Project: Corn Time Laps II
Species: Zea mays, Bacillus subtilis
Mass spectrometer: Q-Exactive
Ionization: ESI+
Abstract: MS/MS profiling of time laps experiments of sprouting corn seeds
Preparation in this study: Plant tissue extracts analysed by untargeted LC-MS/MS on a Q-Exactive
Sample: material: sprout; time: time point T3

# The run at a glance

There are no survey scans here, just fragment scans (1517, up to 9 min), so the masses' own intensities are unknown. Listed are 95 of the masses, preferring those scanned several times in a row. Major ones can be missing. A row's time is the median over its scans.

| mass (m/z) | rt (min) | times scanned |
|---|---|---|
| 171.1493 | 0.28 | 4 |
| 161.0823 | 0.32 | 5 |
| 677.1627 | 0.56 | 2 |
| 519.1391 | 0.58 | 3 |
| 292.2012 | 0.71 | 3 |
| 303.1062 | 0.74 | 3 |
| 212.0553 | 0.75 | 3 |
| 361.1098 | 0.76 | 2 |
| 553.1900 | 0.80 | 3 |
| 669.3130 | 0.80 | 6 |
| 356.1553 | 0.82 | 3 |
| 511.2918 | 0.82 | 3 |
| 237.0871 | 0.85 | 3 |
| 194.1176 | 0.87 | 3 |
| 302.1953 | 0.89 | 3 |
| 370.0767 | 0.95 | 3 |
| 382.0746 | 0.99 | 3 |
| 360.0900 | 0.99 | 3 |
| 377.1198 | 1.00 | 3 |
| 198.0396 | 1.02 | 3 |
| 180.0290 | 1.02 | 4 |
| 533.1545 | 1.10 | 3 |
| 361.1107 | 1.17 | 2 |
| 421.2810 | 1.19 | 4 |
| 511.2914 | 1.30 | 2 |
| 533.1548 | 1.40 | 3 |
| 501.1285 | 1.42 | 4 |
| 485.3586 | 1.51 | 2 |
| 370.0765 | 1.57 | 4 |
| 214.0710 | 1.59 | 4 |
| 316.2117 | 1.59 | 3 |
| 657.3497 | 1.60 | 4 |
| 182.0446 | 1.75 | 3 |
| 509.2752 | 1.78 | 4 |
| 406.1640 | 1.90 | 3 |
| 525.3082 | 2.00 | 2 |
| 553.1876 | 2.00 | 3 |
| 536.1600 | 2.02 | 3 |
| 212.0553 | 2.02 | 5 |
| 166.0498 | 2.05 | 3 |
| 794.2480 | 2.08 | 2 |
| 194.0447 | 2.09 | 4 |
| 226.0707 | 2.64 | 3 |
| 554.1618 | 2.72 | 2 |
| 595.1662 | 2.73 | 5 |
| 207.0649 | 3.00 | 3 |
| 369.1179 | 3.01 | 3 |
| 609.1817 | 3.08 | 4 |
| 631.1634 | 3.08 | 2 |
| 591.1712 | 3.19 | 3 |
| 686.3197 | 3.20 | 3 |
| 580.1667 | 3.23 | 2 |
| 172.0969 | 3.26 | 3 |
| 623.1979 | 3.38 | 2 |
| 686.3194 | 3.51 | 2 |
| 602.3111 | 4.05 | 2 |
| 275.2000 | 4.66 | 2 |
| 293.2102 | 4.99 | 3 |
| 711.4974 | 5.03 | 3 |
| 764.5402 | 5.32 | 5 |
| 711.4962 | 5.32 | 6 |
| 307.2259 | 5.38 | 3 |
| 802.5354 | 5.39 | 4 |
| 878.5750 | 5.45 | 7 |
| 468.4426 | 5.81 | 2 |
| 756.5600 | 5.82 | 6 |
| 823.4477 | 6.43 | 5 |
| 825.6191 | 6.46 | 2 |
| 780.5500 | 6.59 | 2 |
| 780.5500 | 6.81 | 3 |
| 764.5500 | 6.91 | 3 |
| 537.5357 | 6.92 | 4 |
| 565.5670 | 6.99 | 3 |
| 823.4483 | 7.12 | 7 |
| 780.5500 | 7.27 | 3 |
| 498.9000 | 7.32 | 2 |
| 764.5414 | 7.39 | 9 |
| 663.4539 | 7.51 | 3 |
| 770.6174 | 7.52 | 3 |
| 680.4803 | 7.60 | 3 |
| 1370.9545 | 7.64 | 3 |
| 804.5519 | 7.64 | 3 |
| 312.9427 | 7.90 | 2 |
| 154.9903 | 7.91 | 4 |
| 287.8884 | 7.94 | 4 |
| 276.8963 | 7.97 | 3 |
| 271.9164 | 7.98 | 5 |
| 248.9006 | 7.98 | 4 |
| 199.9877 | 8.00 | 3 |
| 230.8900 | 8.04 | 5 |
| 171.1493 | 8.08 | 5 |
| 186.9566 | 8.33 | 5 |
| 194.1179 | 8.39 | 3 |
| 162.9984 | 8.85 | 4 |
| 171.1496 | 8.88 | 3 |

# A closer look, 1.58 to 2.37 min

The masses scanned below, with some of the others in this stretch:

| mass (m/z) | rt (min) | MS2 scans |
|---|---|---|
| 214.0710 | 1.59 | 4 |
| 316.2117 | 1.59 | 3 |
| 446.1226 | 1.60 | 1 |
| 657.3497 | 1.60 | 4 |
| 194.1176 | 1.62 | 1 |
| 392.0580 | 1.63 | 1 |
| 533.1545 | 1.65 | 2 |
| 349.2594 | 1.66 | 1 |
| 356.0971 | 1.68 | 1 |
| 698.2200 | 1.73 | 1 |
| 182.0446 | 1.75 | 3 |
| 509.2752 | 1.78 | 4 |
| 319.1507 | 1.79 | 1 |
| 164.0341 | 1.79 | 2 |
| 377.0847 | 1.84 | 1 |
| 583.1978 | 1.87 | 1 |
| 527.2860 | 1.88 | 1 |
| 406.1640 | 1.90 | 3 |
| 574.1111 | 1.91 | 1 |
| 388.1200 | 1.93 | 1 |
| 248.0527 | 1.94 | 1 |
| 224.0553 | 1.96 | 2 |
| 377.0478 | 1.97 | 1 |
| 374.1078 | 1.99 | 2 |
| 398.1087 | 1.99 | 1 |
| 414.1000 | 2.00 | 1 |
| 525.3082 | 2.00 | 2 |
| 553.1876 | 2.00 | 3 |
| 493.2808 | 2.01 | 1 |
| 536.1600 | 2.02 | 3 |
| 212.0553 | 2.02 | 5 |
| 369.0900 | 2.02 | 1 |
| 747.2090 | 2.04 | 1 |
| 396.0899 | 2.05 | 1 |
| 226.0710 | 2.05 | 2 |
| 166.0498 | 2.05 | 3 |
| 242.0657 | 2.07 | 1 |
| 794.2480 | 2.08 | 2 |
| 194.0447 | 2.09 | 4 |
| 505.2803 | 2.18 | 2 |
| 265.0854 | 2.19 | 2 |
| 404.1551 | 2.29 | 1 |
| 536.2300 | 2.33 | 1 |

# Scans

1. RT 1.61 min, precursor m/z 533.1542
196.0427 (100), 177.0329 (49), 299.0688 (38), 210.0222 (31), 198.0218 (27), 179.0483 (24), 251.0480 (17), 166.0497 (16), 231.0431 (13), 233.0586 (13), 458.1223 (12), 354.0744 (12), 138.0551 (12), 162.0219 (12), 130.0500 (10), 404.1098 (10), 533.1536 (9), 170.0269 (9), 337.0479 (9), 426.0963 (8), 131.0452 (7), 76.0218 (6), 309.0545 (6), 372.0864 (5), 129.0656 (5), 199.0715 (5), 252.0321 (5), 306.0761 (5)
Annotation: Likely formula C20H28N4O11S ([M+H]+, ion C20H29N4O11S+). Confidence 0.81.

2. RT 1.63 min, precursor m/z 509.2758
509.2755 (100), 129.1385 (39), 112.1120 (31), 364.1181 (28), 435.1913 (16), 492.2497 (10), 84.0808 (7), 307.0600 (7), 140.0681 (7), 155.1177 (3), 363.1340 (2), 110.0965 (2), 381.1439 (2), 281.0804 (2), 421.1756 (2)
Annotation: Likely formula C28H36N4O5 ([M+H]+, ion C28H37N4O5+). Confidence 0.98.

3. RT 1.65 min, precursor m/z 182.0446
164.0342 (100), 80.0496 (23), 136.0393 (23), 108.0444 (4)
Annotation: Likely formula C8H7NO4 ([M+H]+, ion C8H8NO4+). Confidence 1.00.
Chance of each structure for C8H7NO4 [M+H]+:
- 4-aminophthalic acid, Nc1ccc(C(=O)O)c(C(=O)O)c1: 15%
- DIBOA, O=C1C(O)Oc2ccccc2N1O: 14%
- other: 71%

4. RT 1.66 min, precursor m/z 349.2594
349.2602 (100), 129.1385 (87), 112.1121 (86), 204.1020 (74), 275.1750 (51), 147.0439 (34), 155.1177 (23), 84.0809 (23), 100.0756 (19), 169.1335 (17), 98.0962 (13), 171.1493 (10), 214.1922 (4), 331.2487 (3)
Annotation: Ion formula probably C19H33N4O2+. Confidence 0.61.
Chance of each structure for C19H32N4O2 [M+H]+:
- 8-(4-hydroxyphenyl)-1,5,9,13-tetrazacycloheptadecan-6-one, OC1=NCCCNCCCCNCCCNC(c2ccc(O)cc2)C1 (in silico): 9%
- 8-(3-hydroxyphenyl)-1,5,9,13-tetrazacycloheptadecan-6-one, O=C1CC(c2cccc(O)c2)NCCCNCCCCNCCCN1: 4%
- NCCCNCCCCNCCCNC(=O)C=Cc1ccc(O)cc1 (in silico): 3%
- other: 84%

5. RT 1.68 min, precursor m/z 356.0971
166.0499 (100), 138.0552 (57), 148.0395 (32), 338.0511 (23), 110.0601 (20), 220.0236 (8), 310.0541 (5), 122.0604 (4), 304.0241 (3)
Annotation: Tentatively DIMBOA + O-Hex, COc1ccc2c(c1)OC(OC1OC(CO)C(O)C(O)C1O)C(=O)N2O or a related isomer (C15H19NO10, [M+H-H2O]+). Confidence 0.52.
Chance of each structure for C15H19NO10 [M+H-H2O]+:
- DIMBOA + O-Hex, COc1ccc2c(c1)OC(OC1OC(CO)C(O)C(O)C1O)C(=O)N2O: 31%
- other: 69%

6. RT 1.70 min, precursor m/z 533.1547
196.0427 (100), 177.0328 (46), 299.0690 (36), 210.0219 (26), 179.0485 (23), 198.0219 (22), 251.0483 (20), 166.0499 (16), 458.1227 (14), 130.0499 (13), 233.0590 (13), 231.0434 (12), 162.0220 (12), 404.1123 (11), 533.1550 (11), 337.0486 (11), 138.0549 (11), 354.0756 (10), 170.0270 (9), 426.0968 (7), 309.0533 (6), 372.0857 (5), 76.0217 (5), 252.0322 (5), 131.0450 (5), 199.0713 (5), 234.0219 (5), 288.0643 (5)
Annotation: Likely formula C20H28N4O11S ([M+H]+, ion C20H29N4O11S+). Confidence 0.81.

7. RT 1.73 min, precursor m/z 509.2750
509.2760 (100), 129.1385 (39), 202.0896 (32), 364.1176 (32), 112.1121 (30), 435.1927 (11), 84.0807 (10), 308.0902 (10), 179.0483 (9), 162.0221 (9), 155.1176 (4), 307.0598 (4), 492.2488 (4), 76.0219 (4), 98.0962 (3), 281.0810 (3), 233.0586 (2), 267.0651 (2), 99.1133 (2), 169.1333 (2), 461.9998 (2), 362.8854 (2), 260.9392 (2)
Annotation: Likely formula C28H36N4O5 ([M+H]+, ion C28H37N4O5+). This scan alone may not settle the call. Confidence 0.90.

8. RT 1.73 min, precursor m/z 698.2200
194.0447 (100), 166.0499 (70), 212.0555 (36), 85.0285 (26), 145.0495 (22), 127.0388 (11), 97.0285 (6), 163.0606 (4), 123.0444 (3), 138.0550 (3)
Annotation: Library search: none. Tentative formulas, best first: C36H37NNaO12+ 0.11. By mass alone: 127.0388 C6H7O3+, 97.0285 C5H5O2+, 85.0285 C4H5O2+.

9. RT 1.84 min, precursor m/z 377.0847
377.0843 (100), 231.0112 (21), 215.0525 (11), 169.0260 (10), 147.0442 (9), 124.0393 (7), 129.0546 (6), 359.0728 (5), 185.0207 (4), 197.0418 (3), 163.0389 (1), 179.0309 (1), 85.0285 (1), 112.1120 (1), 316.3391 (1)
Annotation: Tentatively Chlorogenic Acid, O=C(C=Cc1ccc(O)c(O)c1)OC1CC(O)(C(=O)O)CC(O)C1O (C16H18O9, [M+Na]+). Confidence 0.59. Class: Organooxygen compounds.
Chance of each structure for C16H18O9 [M+Na]+:
- Chlorogenic Acid, O=C(C=Cc1ccc(O)c(O)c1)OC1CC(O)(C(=O)O)CC(O)C1O: 59%
- Cryptochlorogenic acid, O=C(C=Cc1ccc(O)c(O)c1)OC1C(O)CC(O)(C(=O)O)CC1O: 9%
- 1-Caffeoylquinic acid, O=C(C=Cc1ccc(O)c(O)c1)OC1(C(=O)O)CC(O)C(O)C(O)C1: 3%
- other: 29%

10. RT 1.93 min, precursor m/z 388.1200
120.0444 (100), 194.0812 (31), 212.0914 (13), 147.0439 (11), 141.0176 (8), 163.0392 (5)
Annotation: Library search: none. Tentative formulas, best first: C20H19FNO6+ 0.23; C14H23NNaO10+ 0.15.

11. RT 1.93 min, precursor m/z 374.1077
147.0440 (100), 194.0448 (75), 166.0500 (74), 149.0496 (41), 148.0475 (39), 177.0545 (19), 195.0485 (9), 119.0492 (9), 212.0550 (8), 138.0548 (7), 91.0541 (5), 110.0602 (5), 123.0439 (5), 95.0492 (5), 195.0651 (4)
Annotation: Likely DIMBOA + O-Hex, COc1ccc2c(c1)OC(OC1OC(CO)C(O)C(O)C1O)C(=O)N2O or a close isomer (C15H19NO10, [M+H]+). Confidence 0.87.

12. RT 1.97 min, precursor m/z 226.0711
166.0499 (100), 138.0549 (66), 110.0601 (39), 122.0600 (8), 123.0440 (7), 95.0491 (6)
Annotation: Tentatively HDMBOA, COc1ccc2c(c1)OC(O)C(=O)N2OC (C10H11NO5, [M+H]+). Confidence 0.66.
Chance of each structure for C10H11NO5 [M+H]+:
- HDMBOA, COc1ccc2c(c1)OC(O)C(=O)N2OC: 66%
- COC(=O)C(=O)Nc1cc(OC)ccc1O (in silico): 3%
- other: 31%

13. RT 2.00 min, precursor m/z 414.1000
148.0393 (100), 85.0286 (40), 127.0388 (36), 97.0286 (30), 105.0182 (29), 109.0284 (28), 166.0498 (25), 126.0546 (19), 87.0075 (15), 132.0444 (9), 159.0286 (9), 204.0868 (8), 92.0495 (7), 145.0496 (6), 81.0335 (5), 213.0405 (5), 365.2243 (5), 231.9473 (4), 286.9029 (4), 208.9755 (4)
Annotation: Ion formula probably C15H21NNaO11+. This ion alone may not settle the call. Confidence 0.58.

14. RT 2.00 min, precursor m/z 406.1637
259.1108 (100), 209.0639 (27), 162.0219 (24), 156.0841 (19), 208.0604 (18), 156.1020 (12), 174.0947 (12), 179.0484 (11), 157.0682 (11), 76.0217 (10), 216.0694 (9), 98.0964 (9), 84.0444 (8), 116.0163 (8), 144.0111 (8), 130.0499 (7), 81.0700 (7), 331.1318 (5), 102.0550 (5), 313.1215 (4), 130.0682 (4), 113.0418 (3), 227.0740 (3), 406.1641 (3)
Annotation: Ion formula probably C16H28N3O7S+. Confidence 0.67.
Chance of each structure for C16H27N3O7S [M+H]+:
- CCCC(CC=O)SCC(NC(=O)CCC(N)C(=O)O)C(=O)NCC(=O)O: 26%
- other: 74%

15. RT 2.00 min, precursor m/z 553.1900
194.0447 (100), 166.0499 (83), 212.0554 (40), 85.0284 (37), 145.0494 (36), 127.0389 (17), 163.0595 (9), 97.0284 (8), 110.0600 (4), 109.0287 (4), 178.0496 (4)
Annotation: Tentatively DIBOA dihexose, COc1ccc2c(c1)OC(OC1OC(CO)C(O)C(OC3OC(CO)C(O)C(O)C3O)C1O)C(=O)N2O or a related isomer (C21H29NO15, [M+NH4]+). Confidence 0.53.
Chance of each structure for C21H29NO15 [M+NH4]+:
- DIBOA dihexose, COc1ccc2c(c1)OC(OC1OC(CO)C(O)C(OC3OC(CO)C(O)C(O)C3O)C1O)C(=O)N2O: 26%
- COc1ccc2c(c1)OC(OC1OC(CO)C(O)C(O)C1O)C(=O)N2OC1OC(CO)C(O)C(O)C1O: 13%
- COc1ccc2c(c1)OC(OC1OC(COC3OC(CO)C(O)C(O)C3O)C(O)C(O)C1O)C(=O)N2O (in silico): 5%
- COc1ccc2c(c1)OC(OC1OC(CO)C(OC3OC(CO)C(O)C(O)C3O)C(O)C1O)C(=O)N2O (in silico): 3%
- DIMBOA + O-Hex-Hex, COc1ccc2c(c1)OC(OC1OC(CO)C(O)C(O)C1OC1OC(CO)C(O)C(O)C1O)C(=O)N2O (in silico): 3%
- other: 50%

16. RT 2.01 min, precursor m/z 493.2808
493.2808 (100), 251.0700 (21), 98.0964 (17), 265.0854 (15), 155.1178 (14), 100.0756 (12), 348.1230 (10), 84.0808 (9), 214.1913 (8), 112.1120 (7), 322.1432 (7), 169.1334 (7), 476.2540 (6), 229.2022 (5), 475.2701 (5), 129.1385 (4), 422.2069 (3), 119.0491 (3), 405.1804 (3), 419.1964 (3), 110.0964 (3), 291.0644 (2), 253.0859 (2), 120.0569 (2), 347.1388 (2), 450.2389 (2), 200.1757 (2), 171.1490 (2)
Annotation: Tentatively O=C1C2c3cc(ccc3OC2c2ccc(O)cc2)C2CC(O)=NCCCN1CCCCNCCCN2 or a related isomer (C28H36N4O4, [M+H]+). Confidence 0.50.
Chance of each structure for C28H36N4O4 [M+H]+:
- O=C1C2c3cc(ccc3OC2c2ccc(O)cc2)C2CC(O)=NCCCN1CCCCNCCCN2: 28%
- O=C1CC2NCCCNCCCCN(CCCN1)C(=O)C=Cc1ccc(O)c(c1)Oc1ccc2cc1: 17%
- O=C1CC2NCCCCNCCCN(CCCN1)C(=O)C1c3cc2ccc3OC1c1ccc(O)cc1: 5%
- O=C1CC2NCCCNCCCCN(CCCN1)C(=O)C1c3c(cccc32)OC1c1ccc(O)cc1: 4%
- other: 46%

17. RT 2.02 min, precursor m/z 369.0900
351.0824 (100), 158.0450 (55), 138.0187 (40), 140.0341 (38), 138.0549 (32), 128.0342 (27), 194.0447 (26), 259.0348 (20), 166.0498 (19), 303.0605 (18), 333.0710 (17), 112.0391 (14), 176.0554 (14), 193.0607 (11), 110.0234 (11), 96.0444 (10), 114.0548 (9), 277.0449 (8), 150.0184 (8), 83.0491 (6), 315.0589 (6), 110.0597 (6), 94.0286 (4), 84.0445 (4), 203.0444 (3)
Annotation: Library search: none. No formula scored well. By mass alone: 158.0450 C6H8NO4+, 140.0341 C6H6NO3+, 138.0549 C7H8NO2+, 128.0342 C5H6NO3+, 112.0391 C5H6NO2+.

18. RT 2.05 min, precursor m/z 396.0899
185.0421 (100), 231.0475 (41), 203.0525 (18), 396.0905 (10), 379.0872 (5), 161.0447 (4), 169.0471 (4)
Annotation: Elutes with scan 11, and together they fit one molecule, C15H19NO10, as [M+H]+ there and [M+Na]+ here. Likely DIMBOA + O-Hex, COc1ccc2c(c1)OC(OC1OC(CO)C(O)C(O)C1O)C(=O)N2O or a close isomer (C15H19NO10, [M+Na]+). Confidence 0.86.

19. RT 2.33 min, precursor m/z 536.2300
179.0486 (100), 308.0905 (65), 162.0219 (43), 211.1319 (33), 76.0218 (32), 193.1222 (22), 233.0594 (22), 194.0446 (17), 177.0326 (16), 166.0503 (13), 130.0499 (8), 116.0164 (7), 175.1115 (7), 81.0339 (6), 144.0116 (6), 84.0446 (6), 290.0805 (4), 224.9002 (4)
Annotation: Likely formula C22H37N3O10S ([M+H]+, ion C22H38N3O10S+). Confidence 0.75.

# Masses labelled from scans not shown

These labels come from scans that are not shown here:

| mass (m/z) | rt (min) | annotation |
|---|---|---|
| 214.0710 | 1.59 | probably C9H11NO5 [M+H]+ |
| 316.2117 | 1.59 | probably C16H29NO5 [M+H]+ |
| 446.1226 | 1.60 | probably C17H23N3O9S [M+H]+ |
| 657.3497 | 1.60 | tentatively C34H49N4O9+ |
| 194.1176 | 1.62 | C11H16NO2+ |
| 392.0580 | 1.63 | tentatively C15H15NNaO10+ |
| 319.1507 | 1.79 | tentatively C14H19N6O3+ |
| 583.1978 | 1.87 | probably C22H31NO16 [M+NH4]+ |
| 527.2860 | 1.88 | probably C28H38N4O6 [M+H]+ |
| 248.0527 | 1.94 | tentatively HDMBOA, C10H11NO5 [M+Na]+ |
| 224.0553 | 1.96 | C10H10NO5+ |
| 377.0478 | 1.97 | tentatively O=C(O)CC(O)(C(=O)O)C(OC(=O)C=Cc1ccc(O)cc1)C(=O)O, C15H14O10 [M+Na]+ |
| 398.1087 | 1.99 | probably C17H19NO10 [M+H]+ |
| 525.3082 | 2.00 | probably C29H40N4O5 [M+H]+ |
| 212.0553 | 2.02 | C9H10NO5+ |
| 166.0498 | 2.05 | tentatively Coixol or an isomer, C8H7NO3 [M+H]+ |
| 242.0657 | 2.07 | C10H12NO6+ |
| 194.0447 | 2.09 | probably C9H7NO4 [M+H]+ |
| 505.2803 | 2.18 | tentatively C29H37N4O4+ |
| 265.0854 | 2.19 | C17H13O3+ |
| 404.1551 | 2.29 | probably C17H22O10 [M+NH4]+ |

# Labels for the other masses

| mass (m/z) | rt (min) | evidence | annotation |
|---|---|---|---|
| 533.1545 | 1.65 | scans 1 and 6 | probably C20H28N4O11S [M+H]+ |
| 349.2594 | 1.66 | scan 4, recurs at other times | tentatively C19H33N4O2+ (perhaps background, or a peak's tail) |
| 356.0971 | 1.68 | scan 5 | tentatively DIMBOA + O-Hex or an isomer, C15H19NO10 [M+H-H2O]+ |
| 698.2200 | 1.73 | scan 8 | unlabelled |
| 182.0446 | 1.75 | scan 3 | probably C8H7NO4 [M+H]+ |
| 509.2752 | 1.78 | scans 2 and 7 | probably C28H36N4O5 [M+H]+ |
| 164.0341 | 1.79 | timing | probably [M+H-H2O]+ of the molecule that gives 182.0446 (C8H7NO4) |
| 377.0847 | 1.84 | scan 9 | tentatively Chlorogenic Acid, C16H18O9 [M+Na]+ |
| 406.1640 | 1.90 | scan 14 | tentatively C16H28N3O7S+ |
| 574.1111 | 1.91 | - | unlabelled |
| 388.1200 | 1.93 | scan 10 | unlabelled |
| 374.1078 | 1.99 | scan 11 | likely DIMBOA + O-Hex or an isomer, C15H19NO10 [M+H]+ |
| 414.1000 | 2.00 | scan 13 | tentatively C15H21NNaO11+ |
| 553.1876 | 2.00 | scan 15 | tentatively DIBOA dihexose or an isomer, C21H29NO15 [M+NH4]+ |
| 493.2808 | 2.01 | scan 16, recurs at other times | tentatively O=C1C2c3cc(ccc3OC2c2ccc(O)cc2)C2CC(O)=NCCCN1CCCCNCCCN2 or an isomer, C28H36N4O4 [M+H]+ (perhaps background, or a peak's tail) |
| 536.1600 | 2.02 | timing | probably [M+H]+ of the molecule that gives 553.1876 (tentatively DIBOA dihexose or an isomer) |
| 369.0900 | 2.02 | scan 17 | unlabelled |
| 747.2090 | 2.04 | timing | probably [2M+H]+ of the molecule that gives 374.1078 (likely DIMBOA + O-Hex or an isomer) |
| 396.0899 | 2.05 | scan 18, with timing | probably [M+Na]+ of the molecule that gives 374.1078 (likely DIMBOA + O-Hex or an isomer) |
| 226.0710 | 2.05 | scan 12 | tentatively HDMBOA, C10H11NO5 [M+H]+ |
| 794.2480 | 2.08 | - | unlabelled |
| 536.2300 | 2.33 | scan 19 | probably C22H37N3O10S [M+H]+ |

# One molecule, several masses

- At 1.75 min, 2 masses probably come from one molecule, C8H7NO4: 182.0446 [M+H]+ and 164.0341 [M+H-H2O]+.
- At 1.99 min, 3 masses probably come from one molecule, likely DIMBOA + O-Hex or an isomer (C15H19NO10): 374.1078 [M+H]+, 396.0899 [M+Na]+ and 747.2090 [2M+H]+.
- At 2.00 min, 2 masses probably come from one molecule, tentatively DIBOA dihexose or an isomer (C21H29NO15): 553.1876 [M+NH4]+ and 536.1600 [M+H]+.